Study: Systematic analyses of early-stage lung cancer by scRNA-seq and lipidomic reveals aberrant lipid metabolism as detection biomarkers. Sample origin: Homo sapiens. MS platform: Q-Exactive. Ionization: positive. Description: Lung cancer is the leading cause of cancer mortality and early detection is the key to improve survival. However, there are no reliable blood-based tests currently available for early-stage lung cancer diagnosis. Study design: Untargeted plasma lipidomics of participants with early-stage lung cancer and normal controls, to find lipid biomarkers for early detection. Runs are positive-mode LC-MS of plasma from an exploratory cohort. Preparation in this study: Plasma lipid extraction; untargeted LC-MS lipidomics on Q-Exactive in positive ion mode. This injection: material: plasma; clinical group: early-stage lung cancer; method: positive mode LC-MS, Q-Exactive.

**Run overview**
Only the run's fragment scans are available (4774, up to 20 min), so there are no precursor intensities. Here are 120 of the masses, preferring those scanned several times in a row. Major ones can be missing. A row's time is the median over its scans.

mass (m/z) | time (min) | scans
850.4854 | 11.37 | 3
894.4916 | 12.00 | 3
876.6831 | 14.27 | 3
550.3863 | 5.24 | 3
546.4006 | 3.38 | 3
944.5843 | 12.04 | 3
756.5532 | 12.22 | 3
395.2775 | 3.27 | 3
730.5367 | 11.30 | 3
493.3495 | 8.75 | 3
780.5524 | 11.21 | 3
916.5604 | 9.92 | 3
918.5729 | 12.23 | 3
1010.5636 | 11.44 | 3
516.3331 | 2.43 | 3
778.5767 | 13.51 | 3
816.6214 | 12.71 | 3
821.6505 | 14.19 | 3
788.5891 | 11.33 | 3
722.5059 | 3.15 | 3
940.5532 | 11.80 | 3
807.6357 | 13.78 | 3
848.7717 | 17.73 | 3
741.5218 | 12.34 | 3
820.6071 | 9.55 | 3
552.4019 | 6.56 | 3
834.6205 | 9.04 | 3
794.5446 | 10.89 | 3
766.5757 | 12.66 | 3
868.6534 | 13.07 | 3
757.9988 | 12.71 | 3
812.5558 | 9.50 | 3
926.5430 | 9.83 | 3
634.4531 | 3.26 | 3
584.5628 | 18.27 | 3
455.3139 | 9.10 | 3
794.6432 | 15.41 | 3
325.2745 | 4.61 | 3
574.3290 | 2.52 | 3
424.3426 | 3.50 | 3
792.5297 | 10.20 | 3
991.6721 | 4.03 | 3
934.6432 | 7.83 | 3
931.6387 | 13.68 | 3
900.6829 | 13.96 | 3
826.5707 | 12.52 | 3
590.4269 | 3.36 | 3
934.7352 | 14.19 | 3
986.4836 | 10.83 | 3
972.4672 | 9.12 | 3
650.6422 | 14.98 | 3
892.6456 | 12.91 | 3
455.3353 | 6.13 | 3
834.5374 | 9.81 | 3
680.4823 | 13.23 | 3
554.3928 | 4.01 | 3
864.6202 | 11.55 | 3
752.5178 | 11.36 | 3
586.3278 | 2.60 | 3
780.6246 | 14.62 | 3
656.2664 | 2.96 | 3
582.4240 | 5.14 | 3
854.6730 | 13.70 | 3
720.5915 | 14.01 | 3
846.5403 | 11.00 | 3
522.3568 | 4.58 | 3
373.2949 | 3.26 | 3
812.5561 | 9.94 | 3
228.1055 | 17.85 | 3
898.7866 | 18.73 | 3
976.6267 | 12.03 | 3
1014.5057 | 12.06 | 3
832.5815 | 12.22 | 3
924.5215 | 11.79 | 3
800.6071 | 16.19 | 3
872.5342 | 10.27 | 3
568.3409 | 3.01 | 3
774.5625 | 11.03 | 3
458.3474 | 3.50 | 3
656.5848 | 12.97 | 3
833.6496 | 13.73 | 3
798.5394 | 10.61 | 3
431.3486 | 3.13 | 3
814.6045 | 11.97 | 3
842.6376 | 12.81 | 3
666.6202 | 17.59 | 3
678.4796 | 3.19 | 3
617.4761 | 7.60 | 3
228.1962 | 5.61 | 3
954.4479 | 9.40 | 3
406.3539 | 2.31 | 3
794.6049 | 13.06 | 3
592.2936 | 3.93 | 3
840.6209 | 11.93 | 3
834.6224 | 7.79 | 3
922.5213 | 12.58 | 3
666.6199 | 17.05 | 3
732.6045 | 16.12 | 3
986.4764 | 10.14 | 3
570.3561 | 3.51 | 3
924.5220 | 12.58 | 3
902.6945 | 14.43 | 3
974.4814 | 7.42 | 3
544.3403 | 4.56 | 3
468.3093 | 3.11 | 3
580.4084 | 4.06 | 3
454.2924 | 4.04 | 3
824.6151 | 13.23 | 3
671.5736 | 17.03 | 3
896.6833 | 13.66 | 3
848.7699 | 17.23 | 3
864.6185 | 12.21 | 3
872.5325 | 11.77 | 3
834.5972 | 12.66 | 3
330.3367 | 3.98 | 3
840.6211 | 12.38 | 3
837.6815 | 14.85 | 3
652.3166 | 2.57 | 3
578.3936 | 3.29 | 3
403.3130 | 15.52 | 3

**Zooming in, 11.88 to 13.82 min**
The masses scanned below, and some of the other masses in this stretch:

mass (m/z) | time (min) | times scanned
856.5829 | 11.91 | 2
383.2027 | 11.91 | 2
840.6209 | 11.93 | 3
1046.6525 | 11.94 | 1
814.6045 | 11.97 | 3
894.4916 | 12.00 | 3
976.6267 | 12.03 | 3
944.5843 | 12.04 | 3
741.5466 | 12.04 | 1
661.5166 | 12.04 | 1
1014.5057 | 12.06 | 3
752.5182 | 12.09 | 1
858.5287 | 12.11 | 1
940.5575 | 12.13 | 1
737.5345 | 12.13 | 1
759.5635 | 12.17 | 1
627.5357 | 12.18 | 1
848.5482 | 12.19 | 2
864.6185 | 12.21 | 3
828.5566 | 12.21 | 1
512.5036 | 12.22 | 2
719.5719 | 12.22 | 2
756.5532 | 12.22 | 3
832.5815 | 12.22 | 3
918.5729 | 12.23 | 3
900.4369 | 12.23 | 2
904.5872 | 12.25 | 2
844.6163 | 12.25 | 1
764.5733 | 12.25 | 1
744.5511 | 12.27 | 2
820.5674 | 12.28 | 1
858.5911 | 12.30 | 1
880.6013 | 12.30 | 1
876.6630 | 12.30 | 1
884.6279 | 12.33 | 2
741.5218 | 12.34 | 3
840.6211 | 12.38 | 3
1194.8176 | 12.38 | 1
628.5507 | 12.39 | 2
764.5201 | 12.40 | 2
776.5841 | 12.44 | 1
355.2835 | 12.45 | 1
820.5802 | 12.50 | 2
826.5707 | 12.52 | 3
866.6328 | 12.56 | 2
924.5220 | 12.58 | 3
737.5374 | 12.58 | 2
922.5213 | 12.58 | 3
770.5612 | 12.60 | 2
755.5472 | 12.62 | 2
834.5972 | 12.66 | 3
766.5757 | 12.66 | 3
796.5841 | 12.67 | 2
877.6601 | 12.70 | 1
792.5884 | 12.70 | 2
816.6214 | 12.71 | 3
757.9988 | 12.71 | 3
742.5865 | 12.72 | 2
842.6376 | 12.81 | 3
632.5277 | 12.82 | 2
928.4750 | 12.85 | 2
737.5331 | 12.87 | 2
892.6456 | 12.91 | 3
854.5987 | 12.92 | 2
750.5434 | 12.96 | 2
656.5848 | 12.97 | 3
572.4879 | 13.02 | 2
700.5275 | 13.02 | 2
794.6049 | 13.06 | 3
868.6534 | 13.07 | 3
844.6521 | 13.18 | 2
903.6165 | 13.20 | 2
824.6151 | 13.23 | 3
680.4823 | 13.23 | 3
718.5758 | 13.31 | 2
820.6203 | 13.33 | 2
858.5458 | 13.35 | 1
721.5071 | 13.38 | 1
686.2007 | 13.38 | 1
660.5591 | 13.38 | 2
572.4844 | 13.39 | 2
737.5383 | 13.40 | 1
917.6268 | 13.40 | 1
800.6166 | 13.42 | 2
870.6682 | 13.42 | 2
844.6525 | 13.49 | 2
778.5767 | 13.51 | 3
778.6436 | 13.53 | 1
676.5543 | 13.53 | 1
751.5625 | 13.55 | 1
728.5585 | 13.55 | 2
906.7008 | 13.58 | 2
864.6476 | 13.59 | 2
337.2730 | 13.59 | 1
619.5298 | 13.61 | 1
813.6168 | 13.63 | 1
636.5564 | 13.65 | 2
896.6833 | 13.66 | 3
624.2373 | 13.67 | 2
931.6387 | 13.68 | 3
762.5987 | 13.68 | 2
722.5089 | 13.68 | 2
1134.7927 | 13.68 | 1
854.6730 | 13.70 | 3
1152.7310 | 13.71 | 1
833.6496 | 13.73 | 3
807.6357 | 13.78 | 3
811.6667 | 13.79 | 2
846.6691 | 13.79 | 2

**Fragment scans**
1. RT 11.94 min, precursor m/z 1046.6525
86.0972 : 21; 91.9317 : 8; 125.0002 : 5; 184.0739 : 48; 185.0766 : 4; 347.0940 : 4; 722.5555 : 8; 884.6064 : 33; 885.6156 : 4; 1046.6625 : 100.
Precursor loses C6H10O5 to 884.6064, C12H20O10 to 722.5555. By mass alone: 86.0972 C5H12N+. No formula scored well. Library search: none.

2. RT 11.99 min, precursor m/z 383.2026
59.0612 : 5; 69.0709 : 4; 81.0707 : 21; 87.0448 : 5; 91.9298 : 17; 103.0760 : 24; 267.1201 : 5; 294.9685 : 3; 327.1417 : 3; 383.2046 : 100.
Precursor loses C4H8 to 327.1417. By mass alone: 87.0448 C4H7O2+, 81.0707 C6H9+, 69.0709 C5H9+, 59.0612 C2H7N2+. No formula scored well. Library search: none.

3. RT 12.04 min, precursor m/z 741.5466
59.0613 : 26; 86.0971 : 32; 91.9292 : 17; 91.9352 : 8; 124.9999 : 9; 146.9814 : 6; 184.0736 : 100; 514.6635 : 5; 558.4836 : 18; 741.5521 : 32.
Tentative composition C39H79N2NaO7P+. This ion alone may not settle the call. (p = 0.69).
Peak assignments:
- m/z 59.0613 C2H7N2+
- m/z 86.0971 C5H12N+
- m/z 741.5521 precursor

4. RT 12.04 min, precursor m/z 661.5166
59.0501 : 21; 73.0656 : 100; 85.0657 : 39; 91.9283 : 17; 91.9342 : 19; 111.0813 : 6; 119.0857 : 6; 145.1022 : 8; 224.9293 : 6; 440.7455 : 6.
Candidate ion formulas, none certain: C37H74O7P+, score 0.60. Top candidate: [M+H]+ of C37H73O7P. If C37H74O7P+: assigned product ions: 145.1022 C11H13+, 119.0857 C9H11+, 111.0813 C7H11O+, 85.0657 C5H9O+, 73.0656 C4H9O+, 59.0501 C3H7O+. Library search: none.

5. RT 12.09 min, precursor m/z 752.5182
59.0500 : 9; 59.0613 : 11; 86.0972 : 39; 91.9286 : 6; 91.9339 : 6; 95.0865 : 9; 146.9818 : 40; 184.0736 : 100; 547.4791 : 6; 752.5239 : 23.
Tentative composition C40H76NNaO8P+. (p = 0.89).
Peak assignments:
- m/z 59.0500 C3H7O+
- m/z 86.0972 C5H12N+
- m/z 95.0865 C7H11+
- m/z 146.9818 C2H5NaO4P+
- m/z 752.5239 precursor

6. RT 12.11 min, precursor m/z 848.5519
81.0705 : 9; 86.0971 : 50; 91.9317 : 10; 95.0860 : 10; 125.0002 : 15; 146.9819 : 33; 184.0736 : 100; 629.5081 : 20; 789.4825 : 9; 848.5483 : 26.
By mass alone: 95.0860 C7H11+, 86.0971 C5H12N+, 81.0705 C6H9+. No formula scored well. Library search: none.

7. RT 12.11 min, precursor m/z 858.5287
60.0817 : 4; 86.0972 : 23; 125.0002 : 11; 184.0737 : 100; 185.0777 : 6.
Tentative composition C46H78NNaO10P+. This ion alone may not settle the call. (p = 0.65).
Peak assignments:
- m/z 60.0817 C3H10N+
- m/z 86.0972 C5H12N+

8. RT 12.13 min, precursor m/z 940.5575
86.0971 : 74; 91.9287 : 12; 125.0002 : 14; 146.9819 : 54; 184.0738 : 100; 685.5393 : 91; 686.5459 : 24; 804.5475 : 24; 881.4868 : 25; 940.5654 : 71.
Precursor loses C3H9N to 881.4868. By mass alone: 86.0971 C5H12N+. No formula scored well. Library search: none.

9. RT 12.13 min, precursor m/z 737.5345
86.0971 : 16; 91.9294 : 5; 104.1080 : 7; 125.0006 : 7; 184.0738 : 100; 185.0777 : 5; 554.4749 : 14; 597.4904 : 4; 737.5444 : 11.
By mass alone: 104.1080 C5H14NO+, 86.0971 C5H12N+. No formula scored well. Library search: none.

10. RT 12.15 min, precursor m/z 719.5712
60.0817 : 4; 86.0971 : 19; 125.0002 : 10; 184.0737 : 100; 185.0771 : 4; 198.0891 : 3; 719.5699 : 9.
Likely formula C39H79N2O7P ([M+H]+, ion C39H80N2O7P+). (p = 0.87).
Peak assignments:
- m/z 86.0971 C5H12N+
- m/z 125.0002 C2H6O4P+
- m/z 719.5699 precursor

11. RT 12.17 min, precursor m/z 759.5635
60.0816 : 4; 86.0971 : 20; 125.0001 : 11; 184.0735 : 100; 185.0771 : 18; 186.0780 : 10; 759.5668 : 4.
By mass alone: 86.0971 C5H12N+. Candidate ion formulas, none certain: C41H80N2O8P+, score 0.15. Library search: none.

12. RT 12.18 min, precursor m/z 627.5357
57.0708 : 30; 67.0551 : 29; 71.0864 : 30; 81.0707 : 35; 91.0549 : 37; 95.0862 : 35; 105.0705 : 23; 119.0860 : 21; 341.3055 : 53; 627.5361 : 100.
Tentative composition C41H71O4+. (p = 0.51).
Peak assignments:
- m/z 57.0708 C4H9+
- m/z 67.0551 C5H7+
- m/z 71.0864 C5H11+
- m/z 81.0707 C6H9+
- m/z 91.0549 C7H7+
- m/z 95.0862 C7H11+
- m/z 105.0705 C8H9+
- m/z 119.0860 C9H11+
- m/z 341.3055 C21H41O3+
- m/z 627.5361 precursor

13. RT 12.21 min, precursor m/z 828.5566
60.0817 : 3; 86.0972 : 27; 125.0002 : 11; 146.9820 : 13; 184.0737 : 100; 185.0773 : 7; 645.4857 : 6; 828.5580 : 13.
Probably PC 40:9, C48H78NO8P, as [M+H]+. (p = 0.86).
Peak assignments:
- m/z 86.0972 C5H12N+
- m/z 125.0002 C2H6O4P+
- m/z 828.5580 precursor

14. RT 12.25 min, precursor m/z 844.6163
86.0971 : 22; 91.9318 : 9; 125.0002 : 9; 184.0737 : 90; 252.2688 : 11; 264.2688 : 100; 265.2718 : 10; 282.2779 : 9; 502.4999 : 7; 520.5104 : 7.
By mass alone: 86.0971 C5H12N+. No formula scored well. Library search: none.

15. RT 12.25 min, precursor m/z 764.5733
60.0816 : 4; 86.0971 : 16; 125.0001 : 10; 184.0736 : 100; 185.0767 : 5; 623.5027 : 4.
Tentatively the lipid PC 33:0;O (C41H82NO9P, [M+H]+). (p = 0.76).
Peak assignments:
- m/z 60.0816 C3H10N+
- m/z 86.0971 C5H12N+
- m/z 125.0001 C2H6O4P+

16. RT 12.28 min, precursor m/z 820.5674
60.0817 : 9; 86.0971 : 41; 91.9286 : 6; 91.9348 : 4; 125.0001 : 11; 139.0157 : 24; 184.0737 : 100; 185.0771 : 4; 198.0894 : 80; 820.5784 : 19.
By mass alone: 86.0971 C5H12N+, 60.0817 C3H10N+. No formula scored well. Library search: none.

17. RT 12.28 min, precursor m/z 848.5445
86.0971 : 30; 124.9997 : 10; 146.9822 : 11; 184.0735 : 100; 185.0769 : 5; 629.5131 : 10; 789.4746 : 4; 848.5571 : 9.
Tentative composition C45H80NNaO10P+. This ion alone may not settle the call. (p = 0.69).
Peak assignments:
- m/z 86.0971 C5H12N+
- m/z 146.9822 C2H5NaO4P+

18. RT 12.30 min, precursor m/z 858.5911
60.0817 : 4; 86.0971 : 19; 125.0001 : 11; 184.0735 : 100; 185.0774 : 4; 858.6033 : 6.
Tentative composition C46H85NO11P+. (p = 0.80). Likely class: Glycerophospholipids.
Peak assignments:
- m/z 86.0971 C5H12N+
- m/z 125.0001 C2H6O4P+

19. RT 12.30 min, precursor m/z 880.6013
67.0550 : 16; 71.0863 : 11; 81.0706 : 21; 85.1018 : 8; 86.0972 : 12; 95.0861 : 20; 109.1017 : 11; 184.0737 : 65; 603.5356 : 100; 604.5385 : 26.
Tentative composition C49H87NO10P+. This scan alone may not settle the call. (p = 0.67).
Peak assignments:
- m/z 67.0550 C5H7+
- m/z 71.0863 C5H11+
- m/z 81.0706 C6H9+
- m/z 85.1018 C6H13+
- m/z 86.0972 C5H12N+
- m/z 95.0861 C7H11+
- m/z 109.1017 C8H13+
- m/z 603.5356 C39H71O4+

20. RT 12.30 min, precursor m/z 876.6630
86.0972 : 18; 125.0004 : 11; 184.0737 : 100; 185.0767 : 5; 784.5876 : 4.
Probably PC 40:1;O2, C48H94NO10P, as [M+H]+. (p = 0.74).
Peak assignments:
- m/z 86.0972 C5H12N+
- m/z 125.0004 C2H6O4P+

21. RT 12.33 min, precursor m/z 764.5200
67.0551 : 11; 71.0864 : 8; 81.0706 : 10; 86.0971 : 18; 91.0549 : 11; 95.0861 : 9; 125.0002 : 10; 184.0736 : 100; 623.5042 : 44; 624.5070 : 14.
Tentative composition C43H75NO8P+. (p = 0.76). Likely class: Glycerophospholipids.
Peak assignments:
- m/z 67.0551 C5H7+
- m/z 71.0864 C5H11+
- m/z 81.0706 C6H9+
- m/z 86.0971 C5H12N+
- m/z 91.0549 C7H7+
- m/z 95.0861 C7H11+
- m/z 125.0002 C2H6O4P+

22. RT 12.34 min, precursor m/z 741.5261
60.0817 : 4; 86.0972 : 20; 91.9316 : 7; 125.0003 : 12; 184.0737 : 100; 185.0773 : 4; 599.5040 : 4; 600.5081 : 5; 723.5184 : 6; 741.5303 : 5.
Tentative composition C41H75NO8P+. What was isolated is the M+1 isotope of that ion. (p = 0.58)

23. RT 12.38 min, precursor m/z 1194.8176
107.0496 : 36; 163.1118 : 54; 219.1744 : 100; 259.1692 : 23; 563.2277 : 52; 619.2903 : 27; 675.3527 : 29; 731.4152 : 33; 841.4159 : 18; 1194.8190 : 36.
[M+NH4]+ of C73H108O12, probably Antioxidant 1010, CC(C)(C)c1cc(CCC(=O)OCC(COC(=O)CCc2cc(C(C)(C)C)c(O)c(C(C)(C)C)c2)(COC(=O)CCc2cc(C(C)(C)C)c(O)c(C(C)(C)C)c2)COC(=O)CCc2cc(C(C)(C)C)c(O)c(C(C)(C)C)c2)cc(C(C)(C)C)c1O. (p = 0.83).
Candidates for C73H108O12 [M+NH4]+, with the chance of each:
- 83% Antioxidant 1010, CC(C)(C)c1cc(CCC(=O)OCC(COC(=O)CCc2cc(C(C)(C)C)c(O)c(C(C)(C)C)c2)(COC(=O)CCc2cc(C(C)(C)C)c(O)c(C(C)(C)C)c2)COC(=O)CCc2cc(C(C)(C)C)c(O)c(C(C)(C)C)c2)cc(C(C)(C)C)c1O
- 17% not listed
Peak assignments:
- m/z 107.0496 C7H7O+ hydroxybenzyl
- m/z 163.1118 C11H15O+
- m/z 219.1744 C15H23O+
- m/z 259.1692 C17H23O2+
- m/z 675.3527 C40H51O9+
- m/z 731.4152 C44H59O9+
- m/z 841.4159 C49H61O12+
- m/z 1194.8190 precursor

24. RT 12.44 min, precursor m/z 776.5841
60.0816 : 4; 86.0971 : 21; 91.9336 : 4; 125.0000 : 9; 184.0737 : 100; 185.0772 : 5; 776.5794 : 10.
Likely formula C42H82NO9P ([M+H]+, ion C42H83NO9P+). (p = 0.85). Likely class: Glycerophospholipids.
Peak assignments:
- m/z 86.0971 C5H12N+
- m/z 125.0000 C2H6O4P+
- m/z 776.5794 precursor

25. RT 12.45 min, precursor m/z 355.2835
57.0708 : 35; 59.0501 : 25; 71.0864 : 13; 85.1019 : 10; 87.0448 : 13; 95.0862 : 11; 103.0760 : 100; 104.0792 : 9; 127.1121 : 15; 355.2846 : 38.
Tentative composition C21H39O4+. This scan alone may not settle the call. (p = 0.88).
Peak assignments:
- m/z 57.0708 C4H9+
- m/z 59.0501 C3H7O+
- m/z 71.0864 C5H11+
- m/z 85.1019 C6H13+
- m/z 87.0448 C4H7O2+
- m/z 95.0862 C7H11+
- m/z 103.0760 C5H11O2+
- m/z 127.1121 C8H15O+
- m/z 355.2846 precursor

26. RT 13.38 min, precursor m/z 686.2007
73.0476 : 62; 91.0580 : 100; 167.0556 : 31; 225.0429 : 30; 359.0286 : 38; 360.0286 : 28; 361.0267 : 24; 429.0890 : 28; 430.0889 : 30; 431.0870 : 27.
Reads as siloxane background ion. (p = 0.95)

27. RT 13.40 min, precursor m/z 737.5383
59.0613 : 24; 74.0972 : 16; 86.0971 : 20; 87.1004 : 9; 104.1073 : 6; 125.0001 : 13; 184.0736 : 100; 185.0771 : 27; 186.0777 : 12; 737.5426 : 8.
By mass alone: 104.1073 C5H14NO+, 86.0971 C5H12N+, 74.0972 C4H12N+, 59.0613 C2H7N2+. No formula scored well. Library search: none.

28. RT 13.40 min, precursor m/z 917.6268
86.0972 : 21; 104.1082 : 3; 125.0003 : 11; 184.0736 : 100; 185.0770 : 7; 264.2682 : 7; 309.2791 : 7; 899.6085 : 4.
Likely formula C48H89N2O12P ([M+H]+, ion C48H90N2O12P+). This scan alone may not settle the call. (p = 0.71).
Peak assignments:
- m/z 86.0972 C5H12N+
- m/z 125.0003 C2H6O4P+
- m/z 264.2682 C18H34N+
- m/z 309.2791 C20H37O2+

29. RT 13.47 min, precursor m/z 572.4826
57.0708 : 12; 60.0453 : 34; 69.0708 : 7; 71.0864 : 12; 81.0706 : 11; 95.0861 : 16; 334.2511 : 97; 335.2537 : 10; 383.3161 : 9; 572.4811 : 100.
By mass alone: 95.0861 C7H11+, 81.0706 C6H9+, 71.0864 C5H11+, 69.0708 C5H9+, 60.0453 C2H6NO+, 57.0708 C4H9+. No formula scored well. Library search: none.

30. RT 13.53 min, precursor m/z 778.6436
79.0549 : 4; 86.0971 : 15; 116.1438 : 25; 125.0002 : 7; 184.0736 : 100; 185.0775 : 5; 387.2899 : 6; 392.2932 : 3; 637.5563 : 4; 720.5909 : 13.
By mass alone: 116.1438 C7H18N+, 86.0971 C5H12N+. No formula scored well. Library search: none.

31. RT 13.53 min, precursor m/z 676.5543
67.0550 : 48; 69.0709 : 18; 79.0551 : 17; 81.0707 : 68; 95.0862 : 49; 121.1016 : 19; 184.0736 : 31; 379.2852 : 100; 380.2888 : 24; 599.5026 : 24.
By mass alone: 121.1016 C9H13+, 95.0862 C7H11+, 81.0707 C6H9+, 79.0551 C6H7+, 69.0709 C5H9+, 67.0550 C5H7+. Candidate ion formulas, none certain: C41H74NO6+, score 0.39. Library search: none. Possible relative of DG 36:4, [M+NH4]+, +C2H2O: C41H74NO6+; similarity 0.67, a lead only.

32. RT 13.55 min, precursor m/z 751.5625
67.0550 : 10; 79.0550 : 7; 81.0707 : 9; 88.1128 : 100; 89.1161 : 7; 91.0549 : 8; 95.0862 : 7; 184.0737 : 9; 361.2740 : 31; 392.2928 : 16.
Tentative composition C44H80O7P+. This ion alone may not settle the call. Much of the strong signal is not assigned to this ion.

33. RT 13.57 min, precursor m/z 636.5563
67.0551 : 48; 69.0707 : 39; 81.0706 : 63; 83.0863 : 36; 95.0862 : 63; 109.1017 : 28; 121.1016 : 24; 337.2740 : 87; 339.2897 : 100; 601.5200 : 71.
Level 3: DG 18:1_18:2 | C39H70O5 | [M+NH4]+. Double-bond positions are not determined.
Peak assignments:
- m/z 67.0551 C5H7+
- m/z 69.0707 C5H9+
- m/z 81.0706 C6H9+
- m/z 83.0863 C6H11+
- m/z 95.0862 C7H11+
- m/z 109.1017 C8H13+
- m/z 121.1016 C9H13+
- m/z 337.2740 C21H37O3+
- m/z 339.2897 C21H39O3+
- m/z 601.5200 C39H69O4+

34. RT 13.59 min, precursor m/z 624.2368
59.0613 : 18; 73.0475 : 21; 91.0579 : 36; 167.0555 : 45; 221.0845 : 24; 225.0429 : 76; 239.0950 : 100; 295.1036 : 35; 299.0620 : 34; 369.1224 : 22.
Reads as siloxane background ion. (p = 0.95)

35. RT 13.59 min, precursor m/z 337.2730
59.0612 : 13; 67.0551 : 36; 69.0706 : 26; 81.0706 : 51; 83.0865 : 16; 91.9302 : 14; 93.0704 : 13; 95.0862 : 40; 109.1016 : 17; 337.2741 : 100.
Tentatively the lipid MG 18:2 (C21H38O4, [M+H-H2O]+). (p = 0.69).
Peak assignments:
- m/z 67.0551 C5H7+
- m/z 69.0706 C5H9+
- m/z 81.0706 C6H9+
- m/z 83.0865 C6H11+
- m/z 93.0704 C7H9+
- m/z 95.0862 C7H11+
- m/z 109.1016 C8H13+
- m/z 337.2741 precursor

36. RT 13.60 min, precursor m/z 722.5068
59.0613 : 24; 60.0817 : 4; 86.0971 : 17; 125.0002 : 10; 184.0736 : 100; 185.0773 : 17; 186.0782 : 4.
By mass alone: 86.0971 C5H12N+, 59.0613 C2H7N2+. Candidate ion formulas, none certain: C36H73N3O9P+, score 0.13. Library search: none.

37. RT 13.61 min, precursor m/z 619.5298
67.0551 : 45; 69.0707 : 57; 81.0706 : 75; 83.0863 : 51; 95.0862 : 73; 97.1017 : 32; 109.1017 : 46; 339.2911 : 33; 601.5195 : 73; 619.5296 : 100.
Appears at about the same time as scan 33, and together they fit one molecule, C39H70O5, as [M+NH4]+ there and [M+H]+ here. So this ion is probably C39H71O5+.
Peak assignments:
- m/z 67.0551 C5H7+
- m/z 69.0707 C5H9+
- m/z 81.0706 C6H9+
- m/z 83.0863 C6H11+
- m/z 95.0862 C7H11+
- m/z 97.1017 C7H13+
- m/z 109.1017 C8H13+
- m/z 339.2911 C21H39O3+
- m/z 601.5195 C39H69O4+
- m/z 619.5296 precursor

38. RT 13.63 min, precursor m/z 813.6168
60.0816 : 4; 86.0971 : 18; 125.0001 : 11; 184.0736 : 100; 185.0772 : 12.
Tentatively the lipid PC 38:3 (C46H86NO8P, [M+H]+). What was isolated is the M+1 isotope of that ion. (p = 0.63)

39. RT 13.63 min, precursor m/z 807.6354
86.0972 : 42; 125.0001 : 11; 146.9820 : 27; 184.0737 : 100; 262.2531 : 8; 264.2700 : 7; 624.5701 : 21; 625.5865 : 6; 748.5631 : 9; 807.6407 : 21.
Tentative composition C45H89N2NaO6P+. (p = 0.77).
Peak assignments:
- m/z 86.0972 C5H12N+
- m/z 264.2700 C18H34N+
- m/z 748.5631 C42H80NNaO6P+
- m/z 807.6407 precursor

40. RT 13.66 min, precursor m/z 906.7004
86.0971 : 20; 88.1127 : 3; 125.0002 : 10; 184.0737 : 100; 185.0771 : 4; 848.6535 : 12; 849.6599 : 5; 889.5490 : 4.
Tentative composition C53H97NO8P+. This scan alone may not settle the call. (p = 0.50).
Peak assignments:
- m/z 86.0971 C5H12N+
- m/z 125.0002 C2H6O4P+
- m/z 848.6535 C50H91NO7P+

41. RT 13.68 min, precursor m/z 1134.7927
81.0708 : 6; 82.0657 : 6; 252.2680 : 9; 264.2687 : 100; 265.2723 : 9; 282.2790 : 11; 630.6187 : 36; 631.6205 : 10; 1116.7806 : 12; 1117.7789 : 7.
Likely formula C60H111NO18 ([M+H]+, ion C60H112NO18+). (p = 0.99). Likely class: Sphingolipids.
Peak assignments:
- m/z 81.0708 C6H9+
- m/z 82.0657 C5H8N+
- m/z 252.2680 C17H34N+
- m/z 264.2687 C18H34N+
- m/z 282.2790 C18H36NO+
- m/z 630.6187 C42H80NO2+
- m/z 1116.7806 C60H110NO17+

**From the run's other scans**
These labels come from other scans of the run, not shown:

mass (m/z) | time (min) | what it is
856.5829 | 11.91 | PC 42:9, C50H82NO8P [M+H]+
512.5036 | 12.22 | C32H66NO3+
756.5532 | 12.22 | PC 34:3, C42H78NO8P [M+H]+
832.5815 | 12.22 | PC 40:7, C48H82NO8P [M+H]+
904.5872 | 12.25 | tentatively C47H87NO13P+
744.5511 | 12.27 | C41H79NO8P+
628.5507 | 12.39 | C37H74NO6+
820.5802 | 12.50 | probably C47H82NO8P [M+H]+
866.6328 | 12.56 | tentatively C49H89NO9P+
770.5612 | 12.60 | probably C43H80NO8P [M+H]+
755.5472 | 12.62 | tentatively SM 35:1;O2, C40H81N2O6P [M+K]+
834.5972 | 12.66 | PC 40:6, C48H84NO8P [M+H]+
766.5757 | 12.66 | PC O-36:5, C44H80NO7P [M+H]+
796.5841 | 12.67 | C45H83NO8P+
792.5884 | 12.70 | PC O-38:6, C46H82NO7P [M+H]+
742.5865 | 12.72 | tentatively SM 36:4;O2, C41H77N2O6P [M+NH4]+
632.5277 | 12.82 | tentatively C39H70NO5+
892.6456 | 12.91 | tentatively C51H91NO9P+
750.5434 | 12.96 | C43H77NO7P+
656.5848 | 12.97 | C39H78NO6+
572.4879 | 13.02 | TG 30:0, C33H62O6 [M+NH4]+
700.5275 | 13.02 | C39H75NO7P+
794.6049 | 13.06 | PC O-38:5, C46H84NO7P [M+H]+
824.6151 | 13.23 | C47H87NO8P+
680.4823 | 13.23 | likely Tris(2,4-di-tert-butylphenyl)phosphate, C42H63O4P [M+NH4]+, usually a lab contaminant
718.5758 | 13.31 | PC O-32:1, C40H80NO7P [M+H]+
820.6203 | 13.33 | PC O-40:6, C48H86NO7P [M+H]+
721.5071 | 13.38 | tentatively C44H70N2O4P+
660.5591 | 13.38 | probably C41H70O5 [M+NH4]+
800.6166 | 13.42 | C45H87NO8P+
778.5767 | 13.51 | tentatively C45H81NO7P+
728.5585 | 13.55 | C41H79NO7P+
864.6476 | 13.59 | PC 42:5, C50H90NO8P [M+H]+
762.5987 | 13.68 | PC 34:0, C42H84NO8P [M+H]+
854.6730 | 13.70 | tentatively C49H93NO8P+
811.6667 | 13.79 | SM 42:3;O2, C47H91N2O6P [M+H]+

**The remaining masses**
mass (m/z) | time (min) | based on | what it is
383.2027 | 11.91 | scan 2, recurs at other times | not assigned (perhaps background, or a peak's tail)
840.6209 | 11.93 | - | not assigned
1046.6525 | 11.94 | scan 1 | not assigned
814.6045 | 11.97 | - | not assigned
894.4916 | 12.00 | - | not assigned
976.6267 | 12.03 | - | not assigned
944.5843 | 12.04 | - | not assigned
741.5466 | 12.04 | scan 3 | tentatively C39H79N2NaO7P+
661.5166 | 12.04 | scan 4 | not assigned
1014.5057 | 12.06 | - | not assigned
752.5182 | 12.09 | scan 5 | tentatively C40H76NNaO8P+
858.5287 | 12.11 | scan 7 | tentatively C46H78NNaO10P+
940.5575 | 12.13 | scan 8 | not assigned
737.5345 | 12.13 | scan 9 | not assigned
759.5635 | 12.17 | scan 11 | not assigned
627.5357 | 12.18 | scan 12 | tentatively C41H71O4+
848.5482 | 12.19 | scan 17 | tentatively C45H80NNaO10P+
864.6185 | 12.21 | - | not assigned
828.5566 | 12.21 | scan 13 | likely PC 40:9, C48H78NO8P [M+H]+
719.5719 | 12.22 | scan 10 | probably C39H79N2O7P [M+H]+
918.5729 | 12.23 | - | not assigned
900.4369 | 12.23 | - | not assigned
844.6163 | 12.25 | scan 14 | not assigned
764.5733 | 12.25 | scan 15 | tentatively PC 33:0;O, C41H82NO9P [M+H]+
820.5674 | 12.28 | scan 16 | not assigned
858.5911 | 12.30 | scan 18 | tentatively C46H85NO11P+
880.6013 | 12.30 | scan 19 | tentatively C49H87NO10P+
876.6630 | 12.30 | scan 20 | likely PC 40:1;O2, C48H94NO10P [M+H]+
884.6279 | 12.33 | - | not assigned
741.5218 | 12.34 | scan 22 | perhaps an isotope peak of C41H75NO8P+
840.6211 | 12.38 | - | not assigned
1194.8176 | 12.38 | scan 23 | likely Antioxidant 1010, C73H108O12 [M+NH4]+, usually a lab contaminant
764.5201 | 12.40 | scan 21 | tentatively C43H75NO8P+
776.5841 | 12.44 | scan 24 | probably C42H82NO9P [M+H]+
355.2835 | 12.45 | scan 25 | tentatively C21H39O4+
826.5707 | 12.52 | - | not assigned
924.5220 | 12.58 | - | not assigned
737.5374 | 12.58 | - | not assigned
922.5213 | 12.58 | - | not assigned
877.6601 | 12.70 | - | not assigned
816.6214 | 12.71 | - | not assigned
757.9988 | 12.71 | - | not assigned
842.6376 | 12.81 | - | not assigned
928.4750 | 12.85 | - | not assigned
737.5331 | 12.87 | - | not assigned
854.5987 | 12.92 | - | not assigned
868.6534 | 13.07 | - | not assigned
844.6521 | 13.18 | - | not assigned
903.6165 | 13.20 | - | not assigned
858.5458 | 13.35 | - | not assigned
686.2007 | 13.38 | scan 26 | probably a siloxane background ion
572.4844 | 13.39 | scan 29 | not assigned
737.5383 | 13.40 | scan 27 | not assigned
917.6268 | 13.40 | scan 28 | probably C48H89N2O12P [M+H]+
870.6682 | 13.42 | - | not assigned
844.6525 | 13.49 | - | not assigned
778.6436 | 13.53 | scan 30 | not assigned
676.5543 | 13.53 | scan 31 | not assigned
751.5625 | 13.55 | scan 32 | tentatively C44H80O7P+ (the spectrum may be mixed)
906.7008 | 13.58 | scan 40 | tentatively C53H97NO8P+
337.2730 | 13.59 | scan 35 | tentatively MG 18:2, C21H38O4 [M+H-H2O]+
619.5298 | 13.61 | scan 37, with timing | probably [M+H]+ of the molecule that gives 636.5564 (DG 18:1_18:2)
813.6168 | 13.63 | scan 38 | perhaps an isotope peak of C46H87NO8P+
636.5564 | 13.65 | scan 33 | DG 18:1_18:2, C39H70O5 [M+NH4]+
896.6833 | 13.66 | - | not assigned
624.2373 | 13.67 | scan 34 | probably a siloxane background ion
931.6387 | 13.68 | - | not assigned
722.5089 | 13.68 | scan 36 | not assigned
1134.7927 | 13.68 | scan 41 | probably C60H111NO18 [M+H]+
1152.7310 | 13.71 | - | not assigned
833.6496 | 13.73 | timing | probably [M+Na]+ of the molecule that gives 811.6667 (SM 42:3;O2)
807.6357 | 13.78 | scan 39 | tentatively C45H89N2NaO6P+
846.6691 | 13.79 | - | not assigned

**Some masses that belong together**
- At 13.65 min, 2 masses probably come from one molecule, DG 18:1_18:2 (C39H70O5): 636.5564 [M+NH4]+ and 619.5298 [M+H]+.
- At 13.79 min, 2 masses probably come from one molecule, SM 42:3;O2 (C47H91N2O6P): 811.6667 [M+H]+ and 833.6496 [M+Na]+.